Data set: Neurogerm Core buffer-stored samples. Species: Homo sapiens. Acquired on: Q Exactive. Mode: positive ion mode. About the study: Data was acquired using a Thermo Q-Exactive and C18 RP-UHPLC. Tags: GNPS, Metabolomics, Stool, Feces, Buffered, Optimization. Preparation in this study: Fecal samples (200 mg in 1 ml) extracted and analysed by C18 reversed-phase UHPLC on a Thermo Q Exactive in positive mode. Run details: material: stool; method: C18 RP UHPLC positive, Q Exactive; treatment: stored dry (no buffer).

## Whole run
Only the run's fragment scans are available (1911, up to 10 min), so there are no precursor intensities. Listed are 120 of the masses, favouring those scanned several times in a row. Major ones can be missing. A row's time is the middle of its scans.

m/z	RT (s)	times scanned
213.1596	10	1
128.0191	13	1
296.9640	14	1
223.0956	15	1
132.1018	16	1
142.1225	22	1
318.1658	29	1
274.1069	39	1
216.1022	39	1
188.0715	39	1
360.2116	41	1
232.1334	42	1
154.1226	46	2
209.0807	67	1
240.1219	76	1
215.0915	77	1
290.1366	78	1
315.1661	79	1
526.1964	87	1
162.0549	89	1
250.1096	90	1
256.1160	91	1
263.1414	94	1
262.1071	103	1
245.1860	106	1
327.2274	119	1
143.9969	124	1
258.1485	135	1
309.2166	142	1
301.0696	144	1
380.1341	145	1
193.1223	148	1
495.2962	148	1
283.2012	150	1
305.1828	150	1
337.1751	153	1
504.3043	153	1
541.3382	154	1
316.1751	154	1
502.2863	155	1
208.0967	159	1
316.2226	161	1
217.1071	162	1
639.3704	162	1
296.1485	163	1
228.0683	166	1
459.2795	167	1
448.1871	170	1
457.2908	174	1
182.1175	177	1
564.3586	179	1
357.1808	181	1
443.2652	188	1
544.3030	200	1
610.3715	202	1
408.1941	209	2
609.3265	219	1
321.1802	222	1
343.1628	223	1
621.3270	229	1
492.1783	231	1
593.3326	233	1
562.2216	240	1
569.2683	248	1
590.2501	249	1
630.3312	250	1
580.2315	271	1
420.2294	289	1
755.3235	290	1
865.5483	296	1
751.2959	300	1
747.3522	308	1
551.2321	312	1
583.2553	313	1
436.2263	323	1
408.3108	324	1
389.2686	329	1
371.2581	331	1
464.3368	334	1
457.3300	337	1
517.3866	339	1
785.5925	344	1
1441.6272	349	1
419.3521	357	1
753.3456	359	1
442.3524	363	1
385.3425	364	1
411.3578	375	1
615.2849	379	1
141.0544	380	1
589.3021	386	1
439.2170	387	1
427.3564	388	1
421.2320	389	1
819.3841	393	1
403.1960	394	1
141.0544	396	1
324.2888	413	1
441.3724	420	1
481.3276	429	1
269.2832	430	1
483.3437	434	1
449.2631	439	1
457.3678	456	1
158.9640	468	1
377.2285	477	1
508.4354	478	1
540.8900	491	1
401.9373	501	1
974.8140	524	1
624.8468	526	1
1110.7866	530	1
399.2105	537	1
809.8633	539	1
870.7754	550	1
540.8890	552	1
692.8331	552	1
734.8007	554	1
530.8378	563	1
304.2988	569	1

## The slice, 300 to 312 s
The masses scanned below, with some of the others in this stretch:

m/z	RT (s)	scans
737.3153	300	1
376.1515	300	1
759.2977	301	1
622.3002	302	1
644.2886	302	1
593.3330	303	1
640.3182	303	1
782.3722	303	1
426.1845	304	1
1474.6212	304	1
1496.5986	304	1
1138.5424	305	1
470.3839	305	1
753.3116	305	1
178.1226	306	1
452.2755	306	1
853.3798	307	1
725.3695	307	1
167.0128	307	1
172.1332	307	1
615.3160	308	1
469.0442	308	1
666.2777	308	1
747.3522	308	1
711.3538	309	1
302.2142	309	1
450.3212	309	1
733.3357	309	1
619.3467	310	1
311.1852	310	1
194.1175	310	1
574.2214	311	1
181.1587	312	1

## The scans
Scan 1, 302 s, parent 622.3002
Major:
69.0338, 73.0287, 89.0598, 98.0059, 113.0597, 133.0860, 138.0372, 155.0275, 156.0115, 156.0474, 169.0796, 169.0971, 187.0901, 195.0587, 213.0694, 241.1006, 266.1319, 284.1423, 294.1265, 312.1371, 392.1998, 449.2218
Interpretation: Low-mass fragments fit 169.0971 C8H13N2O2+, 133.0860 C6H13O3+, 113.0597 C6H9O2+, 89.0598 C4H9O2+, 73.0287 C3H5O2+, 69.0338 C4H5O+. Often a marker: 89.0598 (polyethylene glycol unit); isomers are possible.

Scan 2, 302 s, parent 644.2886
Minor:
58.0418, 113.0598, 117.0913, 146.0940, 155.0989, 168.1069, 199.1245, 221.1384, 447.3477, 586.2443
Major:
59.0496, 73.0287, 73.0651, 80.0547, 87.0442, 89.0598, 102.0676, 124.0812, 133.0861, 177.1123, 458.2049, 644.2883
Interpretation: Low-mass fragments fit 133.0861 C6H13O3+, 117.0913 C6H13O2+, 113.0598 C6H9O2+, 89.0598 C4H9O2+, 87.0442 C4H7O2+, 73.0651 C4H9O+, 73.0287 C3H5O2+, 59.0496 C3H7O+. Often a marker: 133.0861 (polyethylene glycol unit), 89.0598 (polyethylene glycol unit); isomers are possible.

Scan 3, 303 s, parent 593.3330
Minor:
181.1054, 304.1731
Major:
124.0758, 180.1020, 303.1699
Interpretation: [M+H]+ of C33H44N4O6; best candidate, uncertain: Urobilinogen, CCC1=C(C)C(Cc2[nH]c(Cc3[nH]c(CC4NC(=O)C(C)=C4CC)c(C)c3CCC(=O)O)c(CCC(=O)O)c2C)NC1=O. Confidence 0.70. Class: Tetrapyrroles and derivatives.
Peak assignments: m/z 303.1699 C17H23N2O3+; m/z 180.1020 C10H14NO2+; m/z 124.0758 C7H10NO+
Chance of each structure for C33H44N4O6 [M+H]+: Urobilinogen, CCC1=C(C)C(Cc2[nH]c(Cc3[nH]c(CC4NC(=O)C(C)=C4CC)c(C)c3CCC(=O)O)c(CCC(=O)O)c2C)NC1=O, p=0.70; CCC1=C(C)C(Cc2[nH]c(Cc3[nH]c(CC4NC(=O)C(CC)=C4C)c(C)c3CCC(=O)O)c(CCC(=O)O)c2C)NC1=O, p=0.06; none of these, p=0.24

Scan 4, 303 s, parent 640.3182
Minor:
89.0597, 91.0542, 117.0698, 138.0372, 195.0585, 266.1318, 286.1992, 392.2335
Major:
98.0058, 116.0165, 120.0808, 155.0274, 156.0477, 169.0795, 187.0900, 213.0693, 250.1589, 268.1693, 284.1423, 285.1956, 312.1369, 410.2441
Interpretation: Low-mass fragments fit 120.0808 C8H10N+, 117.0698 C9H9+, 91.0542 C7H7+, 89.0597 C4H9O2+.

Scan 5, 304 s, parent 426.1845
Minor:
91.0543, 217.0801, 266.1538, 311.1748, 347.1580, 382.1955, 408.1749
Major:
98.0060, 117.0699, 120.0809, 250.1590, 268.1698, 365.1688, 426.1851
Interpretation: Likely formula C23H27N3O3S ([M+H]+, ion C23H28N3O3S+). Confidence 1.00. Class: Benzene and substituted derivatives.
Peak assignments: m/z 426.1851 C23H28N3O3S+ (precursor); m/z 408.1749 C23H26N3O2S+ loss of H2O; m/z 382.1955 C22H28N3OS+ loss of CO2; m/z 365.1688 C22H25N2OS+ loss of CH3NO2; m/z 347.1580 C22H23N2S+ loss of CH5NO3; m/z 311.1748 C19H23N2O2+; m/z 217.0801 C12H13N2S+; m/z 120.0809 C8H10N+; m/z 117.0699 C9H9+; m/z 98.0060 C4H4NS+; m/z 91.0543 C7H7+
Chance of each structure for C23H27N3O3S [M+H]+: NC(Cc1ccccc1)CC(O)C(Cc1ccccc1)NC(=O)OCc1cncs1, p=0.28; NC(Cc1ccccc1)C(O)CC(Cc1ccccc1)NC(=O)OCc1cncs1, p=0.21; none of these, p=0.51

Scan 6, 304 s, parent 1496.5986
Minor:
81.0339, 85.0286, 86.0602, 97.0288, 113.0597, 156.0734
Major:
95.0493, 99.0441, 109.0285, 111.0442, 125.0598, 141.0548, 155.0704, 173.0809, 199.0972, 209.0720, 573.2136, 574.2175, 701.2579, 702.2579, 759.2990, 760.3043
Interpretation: Low-mass fragments fit 155.0704 C8H11O3+, 141.0548 C7H9O3+, 125.0598 C7H9O2+, 113.0597 C6H9O2+, 111.0442 C6H7O2+, 109.0285 C6H5O2+, 99.0441 C5H7O2+, 97.0288 C5H5O2+, 95.0493 C6H7O+, 86.0602 C4H8NO+, 81.0339 C5H5O+.

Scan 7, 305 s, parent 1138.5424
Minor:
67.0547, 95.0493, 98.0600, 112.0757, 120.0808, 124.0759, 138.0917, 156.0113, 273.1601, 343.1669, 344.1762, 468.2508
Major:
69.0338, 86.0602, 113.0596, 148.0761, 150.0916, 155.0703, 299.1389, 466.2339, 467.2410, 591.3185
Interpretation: Low-mass fragments fit 155.0703 C8H11O3+, 150.0916 C9H12NO+, 124.0759 C7H10NO+, 112.0757 C6H10NO+, 98.0600 C5H8NO+, 95.0493 C6H7O+, 86.0602 C4H8NO+, 69.0338 C4H5O+, 67.0547 C5H7+.

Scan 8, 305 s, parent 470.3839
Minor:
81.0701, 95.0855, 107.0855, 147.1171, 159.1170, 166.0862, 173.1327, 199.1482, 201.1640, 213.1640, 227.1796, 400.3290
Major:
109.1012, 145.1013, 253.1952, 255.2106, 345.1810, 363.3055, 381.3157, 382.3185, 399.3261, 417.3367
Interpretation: Likely formula C27H48O5 ([M+NH4]+, ion C27H52NO5+). Confidence 0.99. Class: Steroids and steroid derivatives.
Peak assignments: m/z 417.3367 C27H45O3+ loss of 2 H2O + NH3; m/z 399.3261 C27H43O2+; m/z 381.3157 C27H41O+; m/z 255.2106 C19H27+; m/z 253.1952 C19H25+; m/z 227.1796 C17H23+; m/z 213.1640 C16H21+; m/z 201.1640 C15H21+; m/z 199.1482 C15H19+; m/z 173.1327 C13H17+; m/z 166.0862 C9H12NO2+; m/z 159.1170 C12H15+; m/z 147.1171 C11H15+; m/z 145.1013 C11H13+; m/z 109.1012 C8H13+; m/z 107.0855 C8H11+; m/z 95.0855 C7H11+; m/z 81.0701 C6H9+
Chance of each structure for C27H48O5 [M+NH4]+: 5beta-Bufol, CC(CCCC(C)(O)CO)C1CCC2C3C(O)CC4CC(O)CCC4(C)C3CC(O)C12C, p=0.14; 5b-Cholestane-3a,7a,12a,24,25-pentol, CC(CCC(O)C(C)(C)O)C1CCC2C3C(O)CC4CC(O)CCC4(C)C3CC(O)C12C, p=0.08; 5b-Cholestane-3a,7a,12a,23R,25-pentol, CC(CC(O)CC(C)(C)O)C1CCC2C3C(O)CC4CC(O)CCC4(C)C3CC(O)C12C, p=0.05; 5beta-cholestane-3alpha,7alpha,12alpha,24,26-pentol, CC(CO)C(O)CCC(C)C1CCC2C3C(O)CC4CC(O)CCC4(C)C3CC(O)C12C, p=0.04; none of these, p=0.69

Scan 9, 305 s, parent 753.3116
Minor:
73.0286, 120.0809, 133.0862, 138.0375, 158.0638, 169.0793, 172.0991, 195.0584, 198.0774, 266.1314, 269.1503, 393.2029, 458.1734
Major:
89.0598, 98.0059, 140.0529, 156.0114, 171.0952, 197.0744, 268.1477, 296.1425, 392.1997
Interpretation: Level 3: related to the [M+H]+ ion of Ritonavir, CC(C)c1nc(CN(C)C(=O)NC(C(=O)NC(Cc2ccccc2)CC(O)C(Cc2ccccc2)NC(=O)OCc2cncs2)C(C)C)cs1, with +O2 (+31.9898 Da). 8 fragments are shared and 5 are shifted. That gives C37H48N6O7S2 ([M+H]+). Reads as two more oxygens. Treat the relationship as a lead only.
Peak assignments: m/z 268.1477 C13H22N3OS+; m/z 197.0744 C9H13N2OS+; m/z 171.0952 C8H15N2S+; m/z 169.0793 C8H13N2S+; m/z 140.0529 C7H10NS+; m/z 120.0809 C8H10N+; m/z 98.0059 C4H4NS+

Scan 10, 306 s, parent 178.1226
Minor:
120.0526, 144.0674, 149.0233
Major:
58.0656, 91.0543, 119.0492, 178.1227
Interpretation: Composition C11H16NO+; not identified further. Confidence 1.00. Class: Benzene and substituted derivatives.
Peak assignments: m/z 178.1227 C11H16NO+ (precursor); m/z 119.0492 C8H7O+ loss of C3H9N; m/z 91.0543 C7H7+ loss of C4H9NO; m/z 58.0656 C3H8N+
Chance of each structure for C11H16NO [M]+: (3-formylphenyl)methyl-trimethylazanium, C[N+](C)(C)Cc1cccc(C=O)c1, p=0.34; (2-formylphenyl)methyl-trimethylazanium, C[N+](C)(C)Cc1ccccc1C=O, p=0.27; trimethyl(phenacyl)azanium, C[N+](C)(C)CC(=O)c1ccccc1, p=0.16; (4-formylphenyl)methyl-trimethylazanium, C[N+](C)(C)Cc1ccc(C=O)cc1, p=0.04; none of these, p=0.19

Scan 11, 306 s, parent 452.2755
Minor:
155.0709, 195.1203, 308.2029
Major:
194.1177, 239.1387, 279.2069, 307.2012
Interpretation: Formula candidates: C23H38N3O6+ 0.33. Low-mass fragments fit 155.0709 C8H11O3+.

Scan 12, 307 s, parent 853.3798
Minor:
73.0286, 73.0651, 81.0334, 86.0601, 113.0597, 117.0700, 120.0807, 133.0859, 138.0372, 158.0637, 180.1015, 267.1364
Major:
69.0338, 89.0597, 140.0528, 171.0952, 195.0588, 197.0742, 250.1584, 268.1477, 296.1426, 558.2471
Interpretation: Low-mass fragments fit 133.0859 C6H13O3+, 120.0807 C8H10N+, 117.0700 C9H9+, 113.0597 C6H9O2+, 89.0597 C4H9O2+, 86.0601 C4H8NO+, 81.0334 C5H5O+, 73.0286 C3H5O2+, 69.0338 C4H5O+. Often a marker: 89.0597 (polyethylene glycol unit); isomers are possible.

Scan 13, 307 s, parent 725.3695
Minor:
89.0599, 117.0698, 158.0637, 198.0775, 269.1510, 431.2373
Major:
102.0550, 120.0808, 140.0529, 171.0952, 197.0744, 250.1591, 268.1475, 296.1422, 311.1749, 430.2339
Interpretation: Low-mass fragments fit 120.0808 C8H10N+, 117.0698 C9H9+, 102.0550 C4H8NO2+, 89.0599 C4H9O2+.

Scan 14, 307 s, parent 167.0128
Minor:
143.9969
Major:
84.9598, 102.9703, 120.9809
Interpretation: Reads as inorganic or metal-containing ion. Confidence 0.80.

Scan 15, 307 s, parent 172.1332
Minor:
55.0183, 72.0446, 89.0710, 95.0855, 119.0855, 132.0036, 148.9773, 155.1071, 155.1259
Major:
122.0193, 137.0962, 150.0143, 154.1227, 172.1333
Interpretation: C9H17NO2, [M+H]+: gabapentin or an isomer (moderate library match). NCC1(CC(=O)O)CCCCC1. (Organic acids and derivatives > Carboxylic acids and derivatives).
Peak assignments: m/z 172.1333 C9H18NO2+ (precursor); m/z 155.1071 C9H15O2+ loss of NH3; m/z 154.1227 C9H16NO+ loss of H2O; m/z 137.0962 C9H13O+ loss of H2O + NH3; m/z 119.0855 C9H11+ loss of 2 H2O + NH3; m/z 95.0855 C7H11+ loss of C2H7NO2; m/z 55.0183 C3H3O+

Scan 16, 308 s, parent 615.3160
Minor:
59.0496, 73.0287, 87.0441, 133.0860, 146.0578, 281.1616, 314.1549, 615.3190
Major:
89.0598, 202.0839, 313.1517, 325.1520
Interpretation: Likely Urobilinogen, CCC1=C(C)C(Cc2[nH]c(Cc3[nH]c(CC4NC(=O)C(C)=C4CC)c(C)c3CCC(=O)O)c(CCC(=O)O)c2C)NC1=O (C33H44N4O6, [M+Na]+). Confidence 0.72. Class: Tetrapyrroles and derivatives.
Peak assignments: m/z 615.3190 C33H44N4NaO6+ (precursor); m/z 202.0839 C10H13NNaO2+; m/z 146.0578 C7H9NNaO+; m/z 87.0441 C4H7O2+; m/z 73.0287 C3H5O2+; m/z 59.0496 C3H7O+
Chance of each structure for C33H44N4O6 [M+Na]+: Urobilinogen, CCC1=C(C)C(Cc2[nH]c(Cc3[nH]c(CC4NC(=O)C(C)=C4CC)c(C)c3CCC(=O)O)c(CCC(=O)O)c2C)NC1=O, p=0.72; CCC1=C(C)C(Cc2[nH]c(Cc3[nH]c(CC4NC(=O)C(CC)=C4C)c(C)c3CCC(=O)O)c(CCC(=O)O)c2C)NC1=O, p=0.08; none of these, p=0.20

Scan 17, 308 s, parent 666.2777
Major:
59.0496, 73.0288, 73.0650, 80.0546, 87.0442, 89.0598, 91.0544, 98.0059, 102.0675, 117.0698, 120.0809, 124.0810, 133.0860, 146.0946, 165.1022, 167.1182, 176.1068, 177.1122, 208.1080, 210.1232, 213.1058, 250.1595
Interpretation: Tentative composition C25H48NO19+. The call may need more than this one scan. Confidence 0.54.
Peak assignments: m/z 250.1595 C18H20N+; m/z 177.1122 C8H17O4+; m/z 176.1068 C11H14NO+; m/z 133.0860 C6H13O3+; m/z 117.0698 C9H9+; m/z 91.0544 C7H7+; m/z 89.0598 C4H9O2+; m/z 87.0442 C4H7O2+; m/z 73.0650 C4H9O+; m/z 73.0288 C3H5O2+; m/z 59.0496 C3H7O+

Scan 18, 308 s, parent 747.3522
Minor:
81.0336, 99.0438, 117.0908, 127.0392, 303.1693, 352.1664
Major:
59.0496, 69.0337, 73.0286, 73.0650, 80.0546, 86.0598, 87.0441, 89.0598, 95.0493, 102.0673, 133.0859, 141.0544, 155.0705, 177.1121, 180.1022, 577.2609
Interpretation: Formula candidates: C34H55N2O16+ 0.11. Low-mass fragments fit 155.0705 C8H11O3+, 133.0859 C6H13O3+, 127.0392 C6H7O3+, 95.0493 C6H7O+, 89.0598 C4H9O2+, 87.0441 C4H7O2+, 86.0598 C4H8NO+, 81.0336 C5H5O+, 73.0650 C4H9O+, 73.0286 C3H5O2+, 69.0337 C4H5O+, 59.0496 C3H7O+. Often a marker: 133.0859 (polyethylene glycol unit), 89.0598 (polyethylene glycol unit); isomers are possible.

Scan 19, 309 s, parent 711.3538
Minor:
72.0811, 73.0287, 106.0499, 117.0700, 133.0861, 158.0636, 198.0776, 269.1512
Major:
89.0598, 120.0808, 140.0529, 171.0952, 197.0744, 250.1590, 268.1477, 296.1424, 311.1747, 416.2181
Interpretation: Likely formula C36H50N6O7S ([M+H]+, ion C36H51N6O7S+). Confidence 0.81. Class: Carboxylic acids and derivatives.
Peak assignments: m/z 268.1477 C13H22N3OS+; m/z 197.0744 C9H13N2OS+; m/z 171.0952 C8H15N2S+; m/z 158.0636 C7H12NOS+; m/z 140.0529 C7H10NS+; m/z 120.0808 C8H10N+; m/z 117.0700 C9H9+; m/z 106.0499 C3H8NO3+; m/z 73.0287 C3H5O2+; m/z 72.0811 C4H10N+

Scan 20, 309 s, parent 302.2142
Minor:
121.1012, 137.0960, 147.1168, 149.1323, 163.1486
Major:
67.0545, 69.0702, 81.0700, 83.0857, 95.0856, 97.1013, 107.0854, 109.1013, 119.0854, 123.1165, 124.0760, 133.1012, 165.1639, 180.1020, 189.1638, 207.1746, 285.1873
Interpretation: Tentative composition C16H32NO2S+. A better scan would help confirm this. Confidence 0.79.
Peak assignments: m/z 285.1873 C16H29O2S+ loss of NH3; m/z 207.1746 C14H23O+; m/z 189.1638 C14H21+; m/z 165.1639 C12H21+; m/z 163.1486 C12H19+; m/z 149.1323 C11H17+; m/z 147.1168 C11H15+; m/z 137.0960 C9H13O+; m/z 133.1012 C10H13+; m/z 124.0760 C7H10NO+; m/z 123.1165 C9H15+; m/z 121.1012 C9H13+; m/z 119.0854 C9H11+; m/z 109.1013 C8H13+; m/z 107.0854 C8H11+; m/z 97.1013 C7H13+; m/z 95.0856 C7H11+; m/z 83.0857 C6H11+; m/z 81.0700 C6H9+; m/z 69.0702 C5H9+; m/z 67.0545 C5H7+

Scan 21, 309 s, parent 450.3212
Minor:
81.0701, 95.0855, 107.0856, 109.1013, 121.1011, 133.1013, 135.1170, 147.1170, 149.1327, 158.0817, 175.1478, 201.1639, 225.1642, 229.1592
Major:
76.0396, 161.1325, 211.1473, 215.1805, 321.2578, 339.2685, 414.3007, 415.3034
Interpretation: Glycoursodeoxycholic acid, C26H43NO5, [M+H]+, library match (level 2). SMILES C1CC2(C)C(C(C)CCC(=O)NCC(=O)O)CCC2C2C(O)CC3CC(O)CCC3(C)C12 The spectrum does not separate it from glycodeoxycholic acid (CC(CCC(=O)NCC(=O)O)C1CCC2C3CCC4CC(O)CCC4(C)C3CC(O)C12C). Class: Lipids and lipid-like molecules > Steroids and steroid derivatives.
Peak assignments: m/z 414.3007 C26H40NO3+ loss of 2 H2O; m/z 339.2685 C24H35O+; m/z 321.2578 C24H33+; m/z 229.1592 C16H21O+; m/z 211.1473 C16H19+; m/z 201.1639 C15H21+; m/z 175.1478 C13H19+; m/z 161.1325 C12H17+; m/z 158.0817 C7H12NO3+; m/z 149.1327 C11H17+; m/z 147.1170 C11H15+; m/z 135.1170 C10H15+; m/z 133.1013 C10H13+; m/z 121.1011 C9H13+; m/z 109.1013 C8H13+; m/z 107.0856 C8H11+; m/z 95.0855 C7H11+; m/z 81.0701 C6H9+; m/z 76.0396 C2H6NO2+

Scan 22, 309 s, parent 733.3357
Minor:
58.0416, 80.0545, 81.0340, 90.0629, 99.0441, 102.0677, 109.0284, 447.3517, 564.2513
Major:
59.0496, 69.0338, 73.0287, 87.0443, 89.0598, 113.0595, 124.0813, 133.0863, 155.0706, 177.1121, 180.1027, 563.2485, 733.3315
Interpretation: Elutes with scan 19, and the two masses fit one molecule, C36H50N6O7S, as [M+H]+ there and [M+Na]+ here. The ion is then C36H50N6NaO7S+.
Peak assignments: m/z 733.3315 C36H50N6NaO7S+ (precursor); m/z 180.1027 C10H14NO2+; m/z 113.0595 C6H9O2+; m/z 109.0284 C6H5O2+; m/z 99.0441 C5H7O2+; m/z 87.0443 C4H7O2+; m/z 81.0340 C5H5O+; m/z 73.0287 C3H5O2+; m/z 69.0338 C4H5O+; m/z 59.0496 C3H7O+

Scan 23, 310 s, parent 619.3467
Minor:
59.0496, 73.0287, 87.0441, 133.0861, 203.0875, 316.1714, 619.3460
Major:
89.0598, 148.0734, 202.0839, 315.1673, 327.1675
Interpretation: Likely Stercobilinogen, CCC1C(=O)NC(Cc2[nH]c(Cc3[nH]c(CC4NC(=O)C(C)C4CC)c(C)c3CCC(=O)O)c(CCC(=O)O)c2C)C1C (C33H48N4O6, [M+Na]+). Confidence 0.75.
Peak assignments: m/z 619.3460 C33H48N4NaO6+ (precursor); m/z 202.0839 C10H13NNaO2+; m/z 148.0734 C7H11NNaO+; m/z 87.0441 C4H7O2+; m/z 73.0287 C3H5O2+; m/z 59.0496 C3H7O+
Chance of each structure for C33H48N4O6 [M+Na]+: Stercobilinogen, CCC1C(=O)NC(Cc2[nH]c(Cc3[nH]c(CC4NC(=O)C(C)C4CC)c(C)c3CCC(=O)O)c(CCC(=O)O)c2C)C1C, p=0.75; none of these, p=0.25

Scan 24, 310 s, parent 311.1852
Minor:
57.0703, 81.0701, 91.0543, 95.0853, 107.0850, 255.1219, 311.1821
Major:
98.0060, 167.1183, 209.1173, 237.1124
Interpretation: Likely formula C17H26O5 ([M+H]+, ion C17H27O5+). Confidence 0.78.
Peak assignments: m/z 311.1821 C17H27O5+ (precursor); m/z 255.1219 C13H19O5+ loss of C4H8; m/z 237.1124 C13H17O4+ loss of C4H10O; m/z 209.1173 C12H17O3+; m/z 107.0850 C8H11+; m/z 95.0853 C7H11+; m/z 91.0543 C7H7+; m/z 81.0701 C6H9+; m/z 57.0703 C4H9+

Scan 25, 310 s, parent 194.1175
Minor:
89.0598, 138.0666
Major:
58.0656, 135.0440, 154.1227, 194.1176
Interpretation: Composition C11H16NO2+; not identified further. Confidence 1.00.
Peak assignments: m/z 194.1176 C11H16NO2+ (precursor); m/z 135.0440 C8H7O2+ loss of C3H9N; m/z 58.0656 C3H8N+

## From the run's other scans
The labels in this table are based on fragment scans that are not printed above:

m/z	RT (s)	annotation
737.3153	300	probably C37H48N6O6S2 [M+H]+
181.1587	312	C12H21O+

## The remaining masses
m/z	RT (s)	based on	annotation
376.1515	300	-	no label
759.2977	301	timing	probably [M+Na]+ of the molecule that gives 737.3153 (C37H48N6O6S2)
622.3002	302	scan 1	no label
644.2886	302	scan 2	no label
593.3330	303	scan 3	tentatively Urobilinogen, C33H44N4O6 [M+H]+
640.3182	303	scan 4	no label
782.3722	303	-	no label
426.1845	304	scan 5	probably C23H27N3O3S [M+H]+
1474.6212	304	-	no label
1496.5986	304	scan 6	no label
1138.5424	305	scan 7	no label
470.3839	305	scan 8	probably C27H48O5 [M+NH4]+
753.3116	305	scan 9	probably C37H48N6O7S2 [M+H]+
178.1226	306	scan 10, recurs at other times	C11H16NO+ (perhaps background, or a peak's tail)
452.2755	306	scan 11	no label
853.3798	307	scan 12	no label
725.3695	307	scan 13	no label
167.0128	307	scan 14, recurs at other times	probably an inorganic or metal-containing ion (perhaps background, or a peak's tail)
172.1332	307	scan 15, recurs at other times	tentatively gabapentin or an isomer, C9H17NO2 [M+H]+ (perhaps background, or a peak's tail)
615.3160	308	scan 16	likely Urobilinogen, C33H44N4O6 [M+Na]+
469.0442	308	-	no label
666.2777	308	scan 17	tentatively C25H48NO19+
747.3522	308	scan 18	no label
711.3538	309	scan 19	probably C36H50N6O7S [M+H]+
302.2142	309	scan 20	tentatively C16H32NO2S+
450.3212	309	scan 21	putatively Glycoursodeoxycholic acid or an isomer, C26H43NO5 [M+H]+
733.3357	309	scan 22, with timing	probably [M+Na]+ of the molecule that gives 711.3538 (C36H50N6O7S)
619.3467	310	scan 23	likely Stercobilinogen, C33H48N4O6 [M+Na]+
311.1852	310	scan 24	probably C17H26O5 [M+H]+
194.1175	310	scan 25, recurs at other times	C11H16NO2+ (perhaps background, or a peak's tail)
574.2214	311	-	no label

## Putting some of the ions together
- At 300 s, 2 masses probably come from one molecule, C37H48N6O6S2: 737.3153 [M+H]+ and 759.2977 [M+Na]+.
- At 309 s, 2 masses probably come from one molecule, C36H50N6O7S: 711.3538 [M+H]+ and 733.3357 [M+Na]+.